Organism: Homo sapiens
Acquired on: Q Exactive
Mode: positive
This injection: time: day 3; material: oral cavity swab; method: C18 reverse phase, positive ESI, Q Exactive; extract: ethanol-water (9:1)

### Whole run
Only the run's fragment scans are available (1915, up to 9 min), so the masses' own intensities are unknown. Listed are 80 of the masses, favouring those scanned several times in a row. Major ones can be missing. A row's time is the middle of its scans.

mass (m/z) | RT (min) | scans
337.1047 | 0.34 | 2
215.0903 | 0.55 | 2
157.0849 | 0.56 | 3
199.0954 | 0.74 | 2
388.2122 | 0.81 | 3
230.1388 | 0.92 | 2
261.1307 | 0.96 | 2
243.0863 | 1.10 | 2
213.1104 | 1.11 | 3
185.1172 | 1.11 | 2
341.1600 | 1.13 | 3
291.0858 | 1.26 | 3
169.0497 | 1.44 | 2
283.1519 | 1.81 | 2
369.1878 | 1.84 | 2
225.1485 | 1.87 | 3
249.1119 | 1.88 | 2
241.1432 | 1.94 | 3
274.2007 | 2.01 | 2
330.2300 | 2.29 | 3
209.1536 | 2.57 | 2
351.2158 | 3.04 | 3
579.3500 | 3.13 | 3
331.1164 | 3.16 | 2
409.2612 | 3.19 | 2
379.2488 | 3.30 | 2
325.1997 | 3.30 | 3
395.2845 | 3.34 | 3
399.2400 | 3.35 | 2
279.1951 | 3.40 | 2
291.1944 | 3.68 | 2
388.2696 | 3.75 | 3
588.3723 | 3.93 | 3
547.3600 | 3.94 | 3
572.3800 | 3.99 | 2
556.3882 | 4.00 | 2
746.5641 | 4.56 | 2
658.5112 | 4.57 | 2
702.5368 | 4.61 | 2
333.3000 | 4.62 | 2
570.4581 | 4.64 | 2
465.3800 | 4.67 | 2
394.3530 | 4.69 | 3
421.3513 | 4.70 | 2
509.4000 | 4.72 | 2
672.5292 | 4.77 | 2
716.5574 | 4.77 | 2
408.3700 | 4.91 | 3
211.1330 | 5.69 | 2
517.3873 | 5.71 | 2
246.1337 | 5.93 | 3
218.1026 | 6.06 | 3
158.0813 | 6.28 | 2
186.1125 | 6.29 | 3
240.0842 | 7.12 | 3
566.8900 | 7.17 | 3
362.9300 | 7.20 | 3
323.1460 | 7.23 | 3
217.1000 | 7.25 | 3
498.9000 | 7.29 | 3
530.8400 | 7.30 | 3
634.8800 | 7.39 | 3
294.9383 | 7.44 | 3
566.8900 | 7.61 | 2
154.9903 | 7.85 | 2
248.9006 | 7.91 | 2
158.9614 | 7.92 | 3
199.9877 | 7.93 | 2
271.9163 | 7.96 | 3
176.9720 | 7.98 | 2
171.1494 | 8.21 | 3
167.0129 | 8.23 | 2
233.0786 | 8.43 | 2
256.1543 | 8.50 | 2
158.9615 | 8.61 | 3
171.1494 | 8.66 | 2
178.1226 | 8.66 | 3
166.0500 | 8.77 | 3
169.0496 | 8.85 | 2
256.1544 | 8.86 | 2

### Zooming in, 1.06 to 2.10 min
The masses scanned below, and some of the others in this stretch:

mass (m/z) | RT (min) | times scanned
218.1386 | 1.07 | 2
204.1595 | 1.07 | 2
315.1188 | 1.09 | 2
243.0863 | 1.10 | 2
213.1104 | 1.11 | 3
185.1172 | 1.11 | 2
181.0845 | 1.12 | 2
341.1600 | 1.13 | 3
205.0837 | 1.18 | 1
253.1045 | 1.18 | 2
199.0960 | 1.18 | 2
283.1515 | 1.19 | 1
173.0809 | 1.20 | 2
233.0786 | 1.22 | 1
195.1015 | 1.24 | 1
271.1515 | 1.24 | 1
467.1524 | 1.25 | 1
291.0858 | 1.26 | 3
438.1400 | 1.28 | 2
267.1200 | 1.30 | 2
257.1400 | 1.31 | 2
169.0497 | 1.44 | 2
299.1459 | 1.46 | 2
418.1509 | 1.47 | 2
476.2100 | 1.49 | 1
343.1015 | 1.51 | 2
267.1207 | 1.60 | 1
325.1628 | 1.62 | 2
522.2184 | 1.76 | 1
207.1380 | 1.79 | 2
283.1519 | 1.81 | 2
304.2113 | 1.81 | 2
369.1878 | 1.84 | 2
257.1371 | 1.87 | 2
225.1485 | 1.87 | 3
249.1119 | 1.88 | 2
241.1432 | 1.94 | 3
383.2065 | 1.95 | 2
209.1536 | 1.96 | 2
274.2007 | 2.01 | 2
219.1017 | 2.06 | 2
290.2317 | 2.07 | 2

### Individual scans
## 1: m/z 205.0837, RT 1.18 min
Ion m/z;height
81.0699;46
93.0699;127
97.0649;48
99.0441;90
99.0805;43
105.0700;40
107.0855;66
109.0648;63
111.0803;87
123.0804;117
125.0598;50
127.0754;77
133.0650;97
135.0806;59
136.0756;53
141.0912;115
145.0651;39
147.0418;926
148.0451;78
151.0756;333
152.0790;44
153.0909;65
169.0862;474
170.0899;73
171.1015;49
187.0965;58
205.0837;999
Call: Best ion formula, uncertain: C10H14NaO3+. Estimated probability 0.65.
Structure candidates for C10H14O3 [M+Na]+, most likely first:
2,2,6-trimethyl-7,7a-dihydro-3aH-1,3-benzodioxol-4-one, CC1=CC(=O)C2OC(C)(C)OC2C1: 0.05
2,2-dimethyl-4,4a,8,8a-tetrahydro-1,3-benzodioxin-5-one, CC1(C)OCC2C(=O)C=CCC2O1: 0.04
2,2,3a-trimethyl-4,7a-dihydro-1,3-benzodioxol-5-one, CC1(C)OC2C=CC(=O)CC2(C)O1: 0.03
other: 0.88
Peak assignments:
81.0699 = C6H9+
93.0699 = C7H9+
97.0649 = C6H9O+
99.0441 = C5H7O2+
99.0805 = C6H11O+
105.0700 = C8H9+
107.0855 = C8H11+
109.0648 = C7H9O+
111.0803 = C7H11O+
125.0598 = C7H9O2+
127.0754 = C7H11O2+
133.0650 = C9H9O+
141.0912 = C8H13O2+
145.0651 = C10H9O+
147.0418 = C7H8NaO2+
151.0756 = C9H11O2+
153.0909 = C9H13O2+
169.0862 = C9H13O3+
205.0837 = precursor

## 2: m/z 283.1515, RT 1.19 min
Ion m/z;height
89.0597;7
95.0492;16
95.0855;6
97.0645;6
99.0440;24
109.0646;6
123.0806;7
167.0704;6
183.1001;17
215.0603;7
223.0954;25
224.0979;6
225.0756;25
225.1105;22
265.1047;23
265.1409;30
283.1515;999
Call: Ion C13H24NaO5+, likely [M+Na]+ of C13H24O5; structure open. Estimated probability 0.78.
Peak assignments:
89.0597 = C4H9O2+
95.0492 = C6H7O+
95.0855 = C7H11+
97.0645 = C6H9O+
99.0440 = C5H7O2+
109.0646 = C7H9O+
183.1001 = C8H16NaO3+
223.0954 = C10H16NaO4+
225.1105 = C10H18NaO4+
265.1409 = C13H22NaO4+
283.1515 = precursor

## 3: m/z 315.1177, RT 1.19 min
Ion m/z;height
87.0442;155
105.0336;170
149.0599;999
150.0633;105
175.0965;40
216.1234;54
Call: Low-mass fragments fit 87.0442 C4H7O2+. Ranked ion formulas (unconfirmed): C13H19N2O7+ 0.37.

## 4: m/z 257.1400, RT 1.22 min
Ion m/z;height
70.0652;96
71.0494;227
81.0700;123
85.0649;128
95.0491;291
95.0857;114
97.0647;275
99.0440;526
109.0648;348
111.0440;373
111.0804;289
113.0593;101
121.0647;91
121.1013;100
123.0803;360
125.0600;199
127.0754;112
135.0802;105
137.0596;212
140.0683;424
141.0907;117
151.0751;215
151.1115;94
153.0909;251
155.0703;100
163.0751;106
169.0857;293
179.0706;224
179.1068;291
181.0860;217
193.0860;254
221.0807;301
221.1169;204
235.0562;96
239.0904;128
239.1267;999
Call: Low-mass fragments fit 125.0600 C7H9O2+, 95.0857 C7H11+, 85.0649 C5H9O+, 81.0700 C6H9+, 71.0494 C4H7O+, 70.0652 C4H8N+.

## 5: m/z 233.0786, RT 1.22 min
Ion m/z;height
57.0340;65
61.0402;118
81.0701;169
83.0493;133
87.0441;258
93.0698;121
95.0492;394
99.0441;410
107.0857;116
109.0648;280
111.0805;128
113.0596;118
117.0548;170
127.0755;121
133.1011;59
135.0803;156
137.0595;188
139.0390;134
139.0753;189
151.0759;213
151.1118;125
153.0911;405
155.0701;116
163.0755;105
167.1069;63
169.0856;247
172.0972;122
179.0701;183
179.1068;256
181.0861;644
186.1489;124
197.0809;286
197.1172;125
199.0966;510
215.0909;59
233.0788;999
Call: Ion C11H14NaO4+, likely [M+Na]+ of C11H14O4; structure open. Estimated probability 0.74.
Peak assignments:
57.0340 = C3H5O+
81.0701 = C6H9+
83.0493 = C5H7O+
87.0441 = C4H7O2+
93.0698 = C7H9+
95.0492 = C6H7O+
99.0441 = C5H7O2+
107.0857 = C8H11+
109.0648 = C7H9O+
111.0805 = C7H11O+
113.0596 = C6H9O2+
117.0548 = C5H9O3+
127.0755 = C7H11O2+
137.0595 = C8H9O2+
139.0390 = C7H7O3+
139.0753 = C8H11O2+
151.0759 = C9H11O2+
153.0911 = C9H13O2+
155.0701 = C8H11O3+
163.0755 = C10H11O2+
169.0856 = C9H13O3+
179.0701 = C10H11O3+
181.0861 = C10H13O3+
197.0809 = C10H13O4+
233.0788 = precursor

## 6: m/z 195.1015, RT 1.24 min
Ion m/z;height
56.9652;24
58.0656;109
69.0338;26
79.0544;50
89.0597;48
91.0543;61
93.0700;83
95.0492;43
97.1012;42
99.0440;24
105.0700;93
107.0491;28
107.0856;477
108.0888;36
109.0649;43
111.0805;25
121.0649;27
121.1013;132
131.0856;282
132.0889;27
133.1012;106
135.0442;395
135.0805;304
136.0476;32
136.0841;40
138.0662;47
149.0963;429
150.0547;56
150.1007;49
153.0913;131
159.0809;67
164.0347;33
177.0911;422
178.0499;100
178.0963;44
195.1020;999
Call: Ion C11H15O3+, likely [M+H]+ of C11H14O3; structure open. Estimated probability 0.83.
Peak assignments:
69.0338 = C4H5O+
79.0544 = C6H7+
91.0543 = C7H7+
93.0700 = C7H9+
95.0492 = C6H7O+
97.1012 = C7H13+
99.0440 = C5H7O2+
105.0700 = C8H9+
107.0491 = C7H7O+
107.0856 = C8H11+
109.0649 = C7H9O+
111.0805 = C7H11O+
121.0649 = C8H9O+
131.0856 = C10H11+
133.1012 = C10H13+
135.0442 = C8H7O2+
149.0963 = C10H13O+
153.0913 = C9H13O2+
159.0809 = C11H11O+
177.0911 = C11H13O2+
195.1020 = precursor

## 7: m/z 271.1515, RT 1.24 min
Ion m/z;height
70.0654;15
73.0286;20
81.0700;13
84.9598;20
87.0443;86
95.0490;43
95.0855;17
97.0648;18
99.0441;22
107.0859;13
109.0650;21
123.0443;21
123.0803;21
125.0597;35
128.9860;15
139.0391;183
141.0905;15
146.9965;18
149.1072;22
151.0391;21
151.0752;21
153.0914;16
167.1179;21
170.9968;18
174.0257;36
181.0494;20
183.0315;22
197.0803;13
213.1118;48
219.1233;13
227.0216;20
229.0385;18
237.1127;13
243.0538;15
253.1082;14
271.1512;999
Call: Low-mass fragments fit 149.1072 C9H13N2+, 107.0859 C8H11+, 95.0855 C7H11+, 87.0443 C4H7O2+, 81.0700 C6H9+, 73.0286 C3H5O2+, 70.0654 C4H8N+.

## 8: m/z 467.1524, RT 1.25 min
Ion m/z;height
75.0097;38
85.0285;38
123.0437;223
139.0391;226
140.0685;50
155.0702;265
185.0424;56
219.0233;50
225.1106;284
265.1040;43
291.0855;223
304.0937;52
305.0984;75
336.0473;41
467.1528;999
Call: Best ion formula, uncertain: C20H28NaO11+. A better scan would help confirm this. Estimated probability 0.72.
Structure candidates for C20H28O11 [M+Na]+, most likely first:
C=CC1C(OC2OC(CO)C(O)C(O)C2O)OC=C(C(=O)OC)C1C=CCC(=O)OC: 0.13
other: 0.87
Peak assignments:
85.0285 = C4H5O2+
123.0437 = C7H7O2+
139.0391 = C7H7O3+
155.0702 = C8H11O3+
185.0424 = C6H10NaO5+
225.1106 = C10H18NaO4+
265.1040 = C12H18NaO5+
305.0984 = C14H18NaO6+
467.1528 = precursor

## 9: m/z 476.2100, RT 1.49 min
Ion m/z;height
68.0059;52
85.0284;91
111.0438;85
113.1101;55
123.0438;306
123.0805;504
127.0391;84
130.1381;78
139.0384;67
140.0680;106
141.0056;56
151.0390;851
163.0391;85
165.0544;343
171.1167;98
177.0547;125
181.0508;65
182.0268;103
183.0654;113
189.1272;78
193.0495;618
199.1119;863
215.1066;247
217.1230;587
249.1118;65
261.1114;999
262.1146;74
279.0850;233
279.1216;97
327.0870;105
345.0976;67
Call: Best ion formula, uncertain: C21H34NO11+. A better scan would help confirm this. Estimated probability 0.58.
Structure candidates for C21H30O11 [M+NH4]+, most likely first:
CC(C=CC1(O)C2(C)CC(OC3OC(CO)C(O)C(O)C3O)CC1(C)C(=O)O2)=CC(=O)O: 0.08
CC(C=CC1(O)C2(C)CC(OCC3OC(O)C(O)C(O)C3O)CC1(C)C(=O)O2)=CC(=O)O: 0.05
CC1C(OC2OC(CO)C(O)C(O)C2O)CCC2(C)C(O)c3ccoc3C(O)(C(=O)O)C12: 0.03
other: 0.84
Peak assignments:
85.0284 = C4H5O2+
111.0438 = C6H7O2+
123.0438 = C7H7O2+
127.0391 = C6H7O3+
139.0384 = C7H7O3+
151.0390 = C8H7O3+
163.0391 = C9H7O3+
165.0544 = C9H9O3+
171.1167 = C13H15+
177.0547 = C10H9O3+
183.0654 = C9H11O4+
189.1272 = C13H17O+
193.0495 = C10H9O4+
199.1119 = C14H15O+
215.1066 = C14H15O2+
217.1230 = C14H17O2+
249.1118 = C14H17O4+
261.1114 = C15H17O4+
279.1216 = C15H19O5+
345.0976 = C18H17O7+

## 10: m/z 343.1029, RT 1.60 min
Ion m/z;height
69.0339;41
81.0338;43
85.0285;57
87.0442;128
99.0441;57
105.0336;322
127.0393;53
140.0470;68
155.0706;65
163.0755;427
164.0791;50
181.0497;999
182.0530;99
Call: [M+H-H2O]+ of C15H20O10; a weak lead is COc1cc(C(=O)OCC2OC(O)C(O)C(O)C2O)cc(OC)c1O or something close to it. Estimated probability 0.55. Likely class: Tannins.
Peak assignments:
69.0339 = C4H5O+
81.0338 = C5H5O+
85.0285 = C4H5O2+
87.0442 = C4H7O2+
99.0441 = C5H7O2+
105.0336 = C7H5O+
127.0393 = C6H7O3+
155.0706 = C8H11O3+
163.0755 = C10H11O2+
181.0497 = C9H9O4+

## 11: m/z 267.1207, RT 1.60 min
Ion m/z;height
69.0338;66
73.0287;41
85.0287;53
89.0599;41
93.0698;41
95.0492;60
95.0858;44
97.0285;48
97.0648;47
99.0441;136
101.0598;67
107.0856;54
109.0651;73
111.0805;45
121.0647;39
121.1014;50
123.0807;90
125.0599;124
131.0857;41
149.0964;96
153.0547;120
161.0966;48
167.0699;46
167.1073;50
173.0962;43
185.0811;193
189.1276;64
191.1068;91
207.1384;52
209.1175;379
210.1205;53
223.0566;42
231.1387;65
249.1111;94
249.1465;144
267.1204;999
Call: Best ion formula, uncertain: C12H20NaO5+. A better scan would help confirm this. Estimated probability 0.79.
Peak assignments:
69.0338 = C4H5O+
73.0287 = C3H5O2+
85.0287 = C4H5O2+
89.0599 = C4H9O2+
93.0698 = C7H9+
95.0492 = C6H7O+
95.0858 = C7H11+
97.0285 = C5H5O2+
97.0648 = C6H9O+
99.0441 = C5H7O2+
101.0598 = C5H9O2+
107.0856 = C8H11+
109.0651 = C7H9O+
111.0805 = C7H11O+
121.0647 = C8H9O+
125.0599 = C7H9O2+
131.0857 = C10H11+
149.0964 = C10H13O+
153.0547 = C8H9O3+
161.0966 = C11H13O+
167.0699 = C9H11O3+
167.1073 = C10H15O2+
173.0962 = C12H13O+
185.0811 = C9H13O4+
191.1068 = C12H15O2+
209.1175 = C12H17O3+
223.0566 = C9H12NaO5+
249.1111 = C12H18NaO4+
267.1204 = precursor

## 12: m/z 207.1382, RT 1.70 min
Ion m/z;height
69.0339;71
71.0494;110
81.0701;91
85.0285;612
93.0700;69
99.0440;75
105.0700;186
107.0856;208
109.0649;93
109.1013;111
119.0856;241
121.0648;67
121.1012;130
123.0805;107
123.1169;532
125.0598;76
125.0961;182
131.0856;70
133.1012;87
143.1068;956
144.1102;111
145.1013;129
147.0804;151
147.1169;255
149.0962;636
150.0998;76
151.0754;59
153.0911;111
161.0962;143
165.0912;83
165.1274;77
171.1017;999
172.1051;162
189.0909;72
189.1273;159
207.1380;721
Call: Ion formula C13H19O2+; adduct and structure open. Estimated probability 1.00.
Peak assignments:
69.0339 = C4H5O+
71.0494 = C4H7O+
81.0701 = C6H9+
85.0285 = C4H5O2+
93.0700 = C7H9+
99.0440 = C5H7O2+
105.0700 = C8H9+
107.0856 = C8H11+
109.0649 = C7H9O+
109.1013 = C8H13+
119.0856 = C9H11+
121.0648 = C8H9O+
123.1169 = C9H15+
125.0598 = C7H9O2+
131.0856 = C10H11+
133.1012 = C10H13+
143.1068 = C8H15O2+
145.1013 = C11H13+
147.0804 = C10H11O+
147.1169 = C11H15+
149.0962 = C10H13O+
151.0754 = C9H11O2+
153.0911 = C9H13O2+
161.0962 = C11H13O+
165.0912 = C10H13O2+
165.1274 = C11H17O+
189.1273 = C13H17O+
207.1380 = precursor

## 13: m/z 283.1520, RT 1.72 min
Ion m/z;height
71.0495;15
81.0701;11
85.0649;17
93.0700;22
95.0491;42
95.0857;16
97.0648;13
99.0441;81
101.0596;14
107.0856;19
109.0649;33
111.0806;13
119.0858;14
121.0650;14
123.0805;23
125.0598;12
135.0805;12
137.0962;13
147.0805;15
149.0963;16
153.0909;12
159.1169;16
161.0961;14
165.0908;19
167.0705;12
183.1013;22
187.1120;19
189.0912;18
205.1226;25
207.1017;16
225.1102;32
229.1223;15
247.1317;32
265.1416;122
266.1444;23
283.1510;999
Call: Neutral losses: H2O to 265.1416, 2 H2O to 247.1317. Low-mass fragments fit 159.1169 C12H15+, 119.0858 C9H11+, 111.0806 C7H11O+, 107.0856 C8H11+, 99.0441 C5H7O2+, 95.0857 C7H11+, 93.0700 C7H9+, 85.0649 C5H9O+, 81.0701 C6H9+, 71.0495 C4H7O+. Ranked ion formulas (unconfirmed): C13H24NaO5+ 0.39.

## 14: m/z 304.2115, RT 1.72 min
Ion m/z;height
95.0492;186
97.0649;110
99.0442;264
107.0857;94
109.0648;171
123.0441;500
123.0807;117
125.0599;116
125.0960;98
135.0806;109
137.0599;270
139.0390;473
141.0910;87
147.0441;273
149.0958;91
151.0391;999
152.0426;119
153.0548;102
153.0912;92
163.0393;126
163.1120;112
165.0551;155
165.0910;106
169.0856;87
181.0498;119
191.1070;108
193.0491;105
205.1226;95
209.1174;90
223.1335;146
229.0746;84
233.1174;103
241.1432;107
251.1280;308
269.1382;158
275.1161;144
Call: Best ion formula, uncertain: C15H30NO5+. Another ion of the same compound would help confirm this. Estimated probability 0.87.
Peak assignments:
95.0492 = C6H7O+
97.0649 = C6H9O+
99.0442 = C5H7O2+
107.0857 = C8H11+
109.0648 = C7H9O+
123.0441 = C7H7O2+
125.0599 = C7H9O2+
137.0599 = C8H9O2+
139.0390 = C7H7O3+
141.0910 = C8H13O2+
147.0441 = C9H7O2+
149.0958 = C10H13O+
151.0391 = C8H7O3+
153.0548 = C8H9O3+
153.0912 = C9H13O2+
163.1120 = C11H15O+
165.0551 = C9H9O3+
165.0910 = C10H13O2+
191.1070 = C12H15O2+
205.1226 = C13H17O2+
209.1174 = C12H17O3+
223.1335 = C13H19O3+
241.1432 = C13H21O4+

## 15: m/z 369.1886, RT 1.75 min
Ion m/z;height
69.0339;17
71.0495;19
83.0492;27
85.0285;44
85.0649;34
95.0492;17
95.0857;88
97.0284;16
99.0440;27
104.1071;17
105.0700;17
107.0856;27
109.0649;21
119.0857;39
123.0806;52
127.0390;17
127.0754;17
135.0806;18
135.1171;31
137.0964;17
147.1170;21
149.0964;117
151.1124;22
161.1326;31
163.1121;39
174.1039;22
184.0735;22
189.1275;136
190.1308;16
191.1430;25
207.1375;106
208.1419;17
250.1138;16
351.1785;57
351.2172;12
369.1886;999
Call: Neutral losses: H2O to 351.1785. Low-mass fragments fit 163.1121 C11H15O+, 161.1326 C12H17+, 151.1124 C10H15O+, 149.0964 C10H13O+, 147.1170 C11H15+, 137.0964 C9H13O+, 135.1171 C10H15+, 119.0857 C9H11+, 109.0649 C7H9O+, 107.0856 C8H11+, 105.0700 C8H9+, 104.1071 C5H14NO+, 95.0857 C7H11+, 95.0492 C6H7O+, 85.0649 C5H9O+, 85.0285 C4H5O2+, 83.0492 C5H7O+, 71.0495 C4H7O+, 69.0339 C4H5O+.

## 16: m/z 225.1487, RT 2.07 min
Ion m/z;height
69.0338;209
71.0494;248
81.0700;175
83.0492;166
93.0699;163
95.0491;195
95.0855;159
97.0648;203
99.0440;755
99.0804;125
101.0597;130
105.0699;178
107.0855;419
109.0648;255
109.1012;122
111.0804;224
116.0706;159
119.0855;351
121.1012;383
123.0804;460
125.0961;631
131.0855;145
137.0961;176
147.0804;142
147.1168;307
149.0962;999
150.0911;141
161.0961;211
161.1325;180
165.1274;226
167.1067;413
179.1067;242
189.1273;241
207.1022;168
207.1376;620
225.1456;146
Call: Best ion formula, uncertain: C13H21O3+. Estimated probability 0.85.
Peak assignments:
69.0338 = C4H5O+
71.0494 = C4H7O+
81.0700 = C6H9+
83.0492 = C5H7O+
93.0699 = C7H9+
95.0491 = C6H7O+
95.0855 = C7H11+
97.0648 = C6H9O+
99.0440 = C5H7O2+
99.0804 = C6H11O+
101.0597 = C5H9O2+
105.0699 = C8H9+
107.0855 = C8H11+
109.0648 = C7H9O+
109.1012 = C8H13+
111.0804 = C7H11O+
119.0855 = C9H11+
131.0855 = C10H11+
137.0961 = C9H13O+
147.0804 = C10H11O+
147.1168 = C11H15+
149.0962 = C10H13O+
161.0961 = C11H13O+
161.1325 = C12H17+
165.1274 = C11H17O+
167.1067 = C10H15O2+
179.1067 = C11H15O2+
189.1273 = C13H17O+
207.1376 = C13H19O2+

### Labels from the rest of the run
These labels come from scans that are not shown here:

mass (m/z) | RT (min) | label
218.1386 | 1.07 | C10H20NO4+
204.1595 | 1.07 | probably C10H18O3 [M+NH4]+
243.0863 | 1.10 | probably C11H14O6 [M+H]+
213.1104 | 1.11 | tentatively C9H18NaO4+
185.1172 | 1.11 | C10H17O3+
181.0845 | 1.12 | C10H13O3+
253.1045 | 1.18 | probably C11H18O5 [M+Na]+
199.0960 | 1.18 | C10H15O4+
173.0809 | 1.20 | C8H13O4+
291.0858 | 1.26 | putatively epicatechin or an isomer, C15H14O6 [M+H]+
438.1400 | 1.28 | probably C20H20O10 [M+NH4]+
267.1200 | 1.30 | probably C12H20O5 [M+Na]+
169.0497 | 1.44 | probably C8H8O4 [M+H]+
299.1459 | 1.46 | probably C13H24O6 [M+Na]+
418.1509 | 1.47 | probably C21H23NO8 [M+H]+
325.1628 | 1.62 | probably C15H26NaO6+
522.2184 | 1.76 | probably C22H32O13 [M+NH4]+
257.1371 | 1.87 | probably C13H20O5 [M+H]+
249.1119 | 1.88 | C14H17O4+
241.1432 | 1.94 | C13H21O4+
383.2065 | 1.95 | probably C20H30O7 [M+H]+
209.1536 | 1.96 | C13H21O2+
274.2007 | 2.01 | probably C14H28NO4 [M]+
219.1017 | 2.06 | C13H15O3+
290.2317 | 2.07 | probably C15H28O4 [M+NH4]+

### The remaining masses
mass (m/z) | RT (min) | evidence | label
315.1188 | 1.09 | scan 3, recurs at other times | unassigned (perhaps background, or a peak's tail)
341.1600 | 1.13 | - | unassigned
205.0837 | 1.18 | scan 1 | tentatively C10H14NaO3+
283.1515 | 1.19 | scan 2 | probably C13H24O5 [M+Na]+
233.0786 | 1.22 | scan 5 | probably C11H14O4 [M+Na]+
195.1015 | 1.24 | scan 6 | probably C11H14O3 [M+H]+
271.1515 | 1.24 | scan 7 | unassigned
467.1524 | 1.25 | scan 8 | tentatively C20H28NaO11+
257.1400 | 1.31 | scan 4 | unassigned
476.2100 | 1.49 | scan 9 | tentatively C21H34NO11+
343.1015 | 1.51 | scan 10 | tentatively COc1cc(C(=O)OCC2OC(O)C(O)C(O)C2O)cc(OC)c1O or an isomer, C15H20O10 [M+H-H2O]+
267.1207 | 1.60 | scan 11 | tentatively C12H20NaO5+
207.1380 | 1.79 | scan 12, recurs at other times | C13H19O2+ (perhaps background, or a peak's tail)
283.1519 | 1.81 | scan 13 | unassigned
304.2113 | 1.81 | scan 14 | tentatively C15H30NO5+
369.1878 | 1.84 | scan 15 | unassigned
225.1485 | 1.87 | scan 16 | tentatively C13H21O3+